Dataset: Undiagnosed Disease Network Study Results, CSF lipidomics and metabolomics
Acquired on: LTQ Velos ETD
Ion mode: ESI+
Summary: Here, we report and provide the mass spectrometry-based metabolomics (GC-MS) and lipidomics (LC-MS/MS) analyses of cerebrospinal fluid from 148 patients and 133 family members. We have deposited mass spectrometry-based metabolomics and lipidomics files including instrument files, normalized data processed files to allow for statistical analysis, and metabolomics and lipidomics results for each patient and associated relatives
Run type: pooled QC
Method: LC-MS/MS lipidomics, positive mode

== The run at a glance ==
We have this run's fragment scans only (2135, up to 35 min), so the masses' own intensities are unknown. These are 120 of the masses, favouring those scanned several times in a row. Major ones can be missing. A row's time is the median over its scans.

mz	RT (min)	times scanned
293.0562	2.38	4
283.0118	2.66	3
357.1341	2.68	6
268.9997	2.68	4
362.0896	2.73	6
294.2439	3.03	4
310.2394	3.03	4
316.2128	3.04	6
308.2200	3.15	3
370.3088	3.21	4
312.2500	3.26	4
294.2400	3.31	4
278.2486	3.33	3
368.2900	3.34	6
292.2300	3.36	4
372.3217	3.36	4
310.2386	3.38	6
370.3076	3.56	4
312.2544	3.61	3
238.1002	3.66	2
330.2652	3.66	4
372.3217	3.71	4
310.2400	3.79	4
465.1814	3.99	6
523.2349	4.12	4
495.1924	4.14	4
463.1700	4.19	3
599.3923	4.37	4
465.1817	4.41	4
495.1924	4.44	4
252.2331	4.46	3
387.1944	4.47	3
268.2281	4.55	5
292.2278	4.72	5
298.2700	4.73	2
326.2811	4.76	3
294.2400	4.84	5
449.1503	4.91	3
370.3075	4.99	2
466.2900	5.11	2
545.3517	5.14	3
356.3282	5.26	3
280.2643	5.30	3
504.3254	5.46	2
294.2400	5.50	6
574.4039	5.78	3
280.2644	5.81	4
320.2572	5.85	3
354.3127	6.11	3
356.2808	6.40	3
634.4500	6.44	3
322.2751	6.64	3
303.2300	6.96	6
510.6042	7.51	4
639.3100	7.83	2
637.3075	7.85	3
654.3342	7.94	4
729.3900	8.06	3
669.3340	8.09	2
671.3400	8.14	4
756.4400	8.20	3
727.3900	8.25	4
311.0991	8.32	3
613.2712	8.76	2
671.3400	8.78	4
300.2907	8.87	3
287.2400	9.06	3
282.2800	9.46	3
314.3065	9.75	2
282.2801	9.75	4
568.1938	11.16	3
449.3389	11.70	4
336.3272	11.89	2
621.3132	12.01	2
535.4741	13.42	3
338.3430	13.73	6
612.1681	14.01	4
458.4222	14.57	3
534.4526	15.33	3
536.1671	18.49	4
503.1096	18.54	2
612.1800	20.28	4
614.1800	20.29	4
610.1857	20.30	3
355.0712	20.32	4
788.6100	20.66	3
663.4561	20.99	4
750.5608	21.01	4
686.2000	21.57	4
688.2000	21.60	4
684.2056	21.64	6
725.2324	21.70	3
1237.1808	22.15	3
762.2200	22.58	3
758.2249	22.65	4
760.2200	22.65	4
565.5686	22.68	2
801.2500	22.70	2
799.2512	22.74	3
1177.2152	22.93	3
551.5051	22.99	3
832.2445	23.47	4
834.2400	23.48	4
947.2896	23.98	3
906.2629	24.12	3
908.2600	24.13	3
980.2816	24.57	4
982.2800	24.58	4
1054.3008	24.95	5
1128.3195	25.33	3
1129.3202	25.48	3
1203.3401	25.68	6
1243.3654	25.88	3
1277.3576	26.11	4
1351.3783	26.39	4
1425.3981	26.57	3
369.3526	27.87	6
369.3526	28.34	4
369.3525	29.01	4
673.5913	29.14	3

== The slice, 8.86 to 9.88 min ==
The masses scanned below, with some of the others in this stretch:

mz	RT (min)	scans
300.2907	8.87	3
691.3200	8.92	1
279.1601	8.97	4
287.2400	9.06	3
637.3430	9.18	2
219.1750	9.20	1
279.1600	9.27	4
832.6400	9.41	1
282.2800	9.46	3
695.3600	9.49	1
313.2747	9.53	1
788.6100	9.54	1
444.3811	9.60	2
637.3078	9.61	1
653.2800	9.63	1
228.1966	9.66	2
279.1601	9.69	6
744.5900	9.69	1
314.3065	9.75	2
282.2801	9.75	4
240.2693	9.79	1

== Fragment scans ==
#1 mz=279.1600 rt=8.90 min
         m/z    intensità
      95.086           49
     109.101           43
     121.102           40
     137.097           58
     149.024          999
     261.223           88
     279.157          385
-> C16H23O4+; most likely C16H22O4 as [M+H]+. No structure assigned. Estimated probability 0.95. Likely class: Benzene and substituted derivatives.
Peak formulas, by exact mass: 279.157: precursor | 149.024: C8H5O3+ | 137.097: C9H13O+ | 121.102: C9H13+ | 109.101: C8H13+ | 95.086: C7H11+

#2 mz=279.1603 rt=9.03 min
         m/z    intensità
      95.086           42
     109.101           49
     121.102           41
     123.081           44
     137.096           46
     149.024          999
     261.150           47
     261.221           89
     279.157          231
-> C16H23O4+; most likely C16H22O4 as [M+H]+. No structure assigned. Estimated probability 0.95. Likely class: Benzene and substituted derivatives.
Peak formulas, by exact mass: 279.157: precursor | 261.150: C16H21O3+ loss of H2O | 149.024: C8H5O3+ | 137.096: C9H13O+ | 123.081: C8H11O+ | 121.102: C9H13+ | 109.101: C8H13+ | 95.086: C7H11+

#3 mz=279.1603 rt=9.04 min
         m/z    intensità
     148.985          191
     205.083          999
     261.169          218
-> The ion is C16H23O4+. This scan alone may not settle the call. Much of the strong signal is not assigned to this ion.

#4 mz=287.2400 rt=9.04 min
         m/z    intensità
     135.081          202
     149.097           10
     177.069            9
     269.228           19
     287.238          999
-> Best ion formula, uncertain: C20H31O+. Estimated probability 0.79.
Peak formulas, by exact mass: 287.238: precursor | 269.228: C20H29+ loss of H2O | 149.097: C10H13O+ | 135.081: C9H11O+

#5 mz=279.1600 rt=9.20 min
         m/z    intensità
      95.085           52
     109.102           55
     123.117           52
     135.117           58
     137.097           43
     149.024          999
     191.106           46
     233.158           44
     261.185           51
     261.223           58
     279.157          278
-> C16H23O4+; most likely C16H22O4 as [M+H]+. No structure assigned. Estimated probability 0.95. Likely class: Benzene and substituted derivatives.
Peak formulas, by exact mass: 279.157: precursor | 191.106: C12H15O2+ loss of C4H8O2 | 149.024: C8H5O3+ | 137.097: C9H13O+ | 135.117: C10H15+ | 123.117: C9H15+ | 109.102: C8H13+ | 95.085: C7H11+

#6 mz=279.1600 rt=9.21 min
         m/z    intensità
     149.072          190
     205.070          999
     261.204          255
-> The ion is C16H23O4+. This scan alone may not settle the call. Much of the strong signal is not assigned to this ion.

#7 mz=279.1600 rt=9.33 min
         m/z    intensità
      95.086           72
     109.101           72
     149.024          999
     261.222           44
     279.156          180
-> C16H23O4+; most likely C16H22O4 as [M+H]+. No structure assigned. Estimated probability 0.95.
Peak formulas, by exact mass: 279.156: precursor | 149.024: C8H5O3+ | 109.101: C8H13+ | 95.086: C7H11+

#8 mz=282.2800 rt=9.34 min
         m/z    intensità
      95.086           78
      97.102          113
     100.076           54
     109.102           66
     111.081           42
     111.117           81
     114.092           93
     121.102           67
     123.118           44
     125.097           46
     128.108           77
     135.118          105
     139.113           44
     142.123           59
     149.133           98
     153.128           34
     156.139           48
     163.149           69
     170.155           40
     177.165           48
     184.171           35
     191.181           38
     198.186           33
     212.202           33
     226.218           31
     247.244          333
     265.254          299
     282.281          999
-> Tentatively the lipid FA 18:1 amide (C18H35NO, [M+H]+). Estimated probability 0.54.
Peak formulas, by exact mass: 282.281: precursor | 265.254: C18H33O+ loss of NH3 | 247.244: C18H31+ loss of H2O + NH3 | 226.218: C14H28NO+ loss of C4H8 | 212.202: C13H26NO+ loss of C5H10 | 198.186: C12H24NO+ loss of C6H12 | 184.171: C11H22NO+ loss of C7H14 | 170.155: C10H20NO+ | 156.139: C9H18NO+ | 153.128: C10H17O+ | 149.133: C11H17+ | 142.123: C8H16NO+ | 139.113: C9H15O+ | 135.118: C10H15+ | 128.108: C7H14NO+ | 125.097: C8H13O+ | 123.118: C9H15+ | 121.102: C9H13+ | 114.092: C6H12NO+ | 111.117: C8H15+ | 111.081: C7H11O+ | 109.102: C8H13+ | 100.076: C5H10NO+ | 97.102: C7H13+ | 95.086: C7H11+

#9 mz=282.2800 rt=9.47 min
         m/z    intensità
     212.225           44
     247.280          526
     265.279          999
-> Tentatively the lipid FA 18:1 amide (C18H35NO, [M+H]+). This scan alone may not settle the call. Estimated probability 0.55.

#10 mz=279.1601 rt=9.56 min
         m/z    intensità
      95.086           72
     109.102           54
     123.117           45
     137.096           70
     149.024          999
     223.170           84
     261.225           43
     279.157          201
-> C16H23O4+; most likely C16H22O4 as [M+H]+. No structure assigned. Estimated probability 0.94. Likely class: Benzene and substituted derivatives.
Peak formulas, by exact mass: 279.157: precursor | 223.170: C14H23O2+ loss of C2O2 | 149.024: C8H5O3+ | 137.096: C9H13O+ | 123.117: C9H15+ | 109.102: C8H13+ | 95.086: C7H11+

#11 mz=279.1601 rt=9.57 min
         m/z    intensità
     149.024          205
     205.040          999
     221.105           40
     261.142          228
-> The ion is C16H23O4+. This scan alone may not settle the call. Much of the strong signal is not assigned to this ion.

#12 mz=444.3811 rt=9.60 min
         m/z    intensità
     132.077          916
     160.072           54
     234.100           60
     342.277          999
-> Best ion formula, uncertain: C24H50N3O4+. This scan alone may not settle the call. Estimated probability 0.66.
Peak formulas, by exact mass: 342.277: C18H36N3O3+ | 160.072: C5H10N3O3+ | 132.077: C4H10N3O2+

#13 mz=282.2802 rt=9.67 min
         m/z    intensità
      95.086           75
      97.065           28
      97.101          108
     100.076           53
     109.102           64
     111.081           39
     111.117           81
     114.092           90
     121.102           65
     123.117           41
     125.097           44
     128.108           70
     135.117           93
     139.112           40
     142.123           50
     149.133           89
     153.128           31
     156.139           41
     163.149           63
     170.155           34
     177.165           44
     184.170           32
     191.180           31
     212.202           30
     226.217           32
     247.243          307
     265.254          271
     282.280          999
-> Tentatively the lipid FA 18:1 amide (C18H35NO, [M+H]+). Estimated probability 0.53.
Peak formulas, by exact mass: 282.280: precursor | 265.254: C18H33O+ loss of NH3 | 247.243: C18H31+ loss of H2O + NH3 | 226.217: C14H28NO+ loss of C4H8 | 212.202: C13H26NO+ loss of C5H10 | 184.170: C11H22NO+ loss of C7H14 | 170.155: C10H20NO+ | 156.139: C9H18NO+ | 153.128: C10H17O+ | 149.133: C11H17+ | 142.123: C8H16NO+ | 139.112: C9H15O+ | 135.117: C10H15+ | 128.108: C7H14NO+ | 125.097: C8H13O+ | 123.117: C9H15+ | 121.102: C9H13+ | 114.092: C6H12NO+ | 111.117: C8H15+ | 111.081: C7H11O+ | 109.102: C8H13+ | 100.076: C5H10NO+ | 97.101: C7H13+ | 97.065: C6H9O+ | 95.086: C7H11+

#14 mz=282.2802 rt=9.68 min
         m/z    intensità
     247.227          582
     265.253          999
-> Best ion formula, uncertain: C18H36NO+. Estimated probability 0.84.
Peak formulas, by exact mass: 265.253: C18H33O+ loss of NH3

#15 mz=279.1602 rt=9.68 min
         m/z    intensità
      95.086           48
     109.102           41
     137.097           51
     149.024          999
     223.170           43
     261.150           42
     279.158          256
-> C16H23O4+; most likely C16H22O4 as [M+H]+. No structure assigned. Estimated probability 0.96.
Peak formulas, by exact mass: 279.158: precursor | 261.150: C16H21O3+ loss of H2O | 223.170: C14H23O2+ loss of C2O2 | 149.024: C8H5O3+ | 137.097: C9H13O+ | 109.102: C8H13+ | 95.086: C7H11+

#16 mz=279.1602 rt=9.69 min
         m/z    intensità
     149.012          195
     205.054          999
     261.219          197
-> The ion is C16H23O4+. This scan alone may not settle the call. Much of the strong signal is not assigned to this ion.

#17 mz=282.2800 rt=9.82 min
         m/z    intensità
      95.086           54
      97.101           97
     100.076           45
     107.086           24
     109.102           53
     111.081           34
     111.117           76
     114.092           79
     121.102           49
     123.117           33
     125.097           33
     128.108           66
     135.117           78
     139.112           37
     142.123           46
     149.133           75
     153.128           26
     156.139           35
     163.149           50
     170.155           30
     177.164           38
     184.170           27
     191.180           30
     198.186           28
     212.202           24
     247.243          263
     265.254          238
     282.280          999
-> Tentatively the lipid FA 18:1 amide (C18H35NO, [M+H]+). Estimated probability 0.53.
Peak formulas, by exact mass: 282.280: precursor | 265.254: C18H33O+ loss of NH3 | 247.243: C18H31+ loss of H2O + NH3 | 212.202: C13H26NO+ loss of C5H10 | 198.186: C12H24NO+ loss of C6H12 | 184.170: C11H22NO+ loss of C7H14 | 170.155: C10H20NO+ | 156.139: C9H18NO+ | 153.128: C10H17O+ | 149.133: C11H17+ | 142.123: C8H16NO+ | 139.112: C9H15O+ | 135.117: C10H15+ | 128.108: C7H14NO+ | 125.097: C8H13O+ | 123.117: C9H15+ | 121.102: C9H13+ | 114.092: C6H12NO+ | 111.117: C8H15+ | 111.081: C7H11O+ | 109.102: C8H13+ | 107.086: C8H11+ | 100.076: C5H10NO+ | 97.101: C7H13+ | 95.086: C7H11+

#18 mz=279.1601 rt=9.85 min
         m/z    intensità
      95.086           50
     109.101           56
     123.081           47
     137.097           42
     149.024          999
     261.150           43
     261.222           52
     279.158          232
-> C16H23O4+; most likely C16H22O4 as [M+H]+. No structure assigned. Estimated probability 0.95. Likely class: Benzene and substituted derivatives.
Peak formulas, by exact mass: 279.158: precursor | 261.150: C16H21O3+ loss of H2O | 149.024: C8H5O3+ | 137.097: C9H13O+ | 123.081: C8H11O+ | 109.101: C8H13+ | 95.086: C7H11+

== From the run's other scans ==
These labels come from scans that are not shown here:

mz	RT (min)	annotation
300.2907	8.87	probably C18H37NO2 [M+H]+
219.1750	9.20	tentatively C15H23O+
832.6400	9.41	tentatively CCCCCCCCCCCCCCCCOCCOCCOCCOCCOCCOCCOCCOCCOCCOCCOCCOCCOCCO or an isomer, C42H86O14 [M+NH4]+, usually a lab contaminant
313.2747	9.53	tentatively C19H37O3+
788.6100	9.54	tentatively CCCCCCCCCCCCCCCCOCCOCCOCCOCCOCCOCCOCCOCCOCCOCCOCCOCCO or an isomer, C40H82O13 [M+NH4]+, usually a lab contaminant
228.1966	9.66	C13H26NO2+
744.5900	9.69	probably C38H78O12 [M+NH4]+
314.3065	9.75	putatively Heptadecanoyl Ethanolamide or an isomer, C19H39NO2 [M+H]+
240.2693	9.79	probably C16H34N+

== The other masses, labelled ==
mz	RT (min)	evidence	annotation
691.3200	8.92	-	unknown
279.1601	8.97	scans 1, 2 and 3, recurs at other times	probably C16H22O4 [M+H]+ (perhaps background, or a peak's tail)
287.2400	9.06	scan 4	tentatively C20H31O+
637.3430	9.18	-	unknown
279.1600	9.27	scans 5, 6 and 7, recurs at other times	probably C16H22O4 [M+H]+ (perhaps background, or a peak's tail)
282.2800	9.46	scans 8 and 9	tentatively FA 18:1 amide, C18H35NO [M+H]+, usually a lab contaminant
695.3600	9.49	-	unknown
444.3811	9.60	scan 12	tentatively C24H50N3O4+
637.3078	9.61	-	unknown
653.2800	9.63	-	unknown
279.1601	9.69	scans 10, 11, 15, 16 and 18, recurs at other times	probably C16H22O4 [M+H]+ (perhaps background, or a peak's tail)
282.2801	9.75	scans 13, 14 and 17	tentatively FA 18:1 amide, C18H35NO [M+H]+, usually a lab contaminant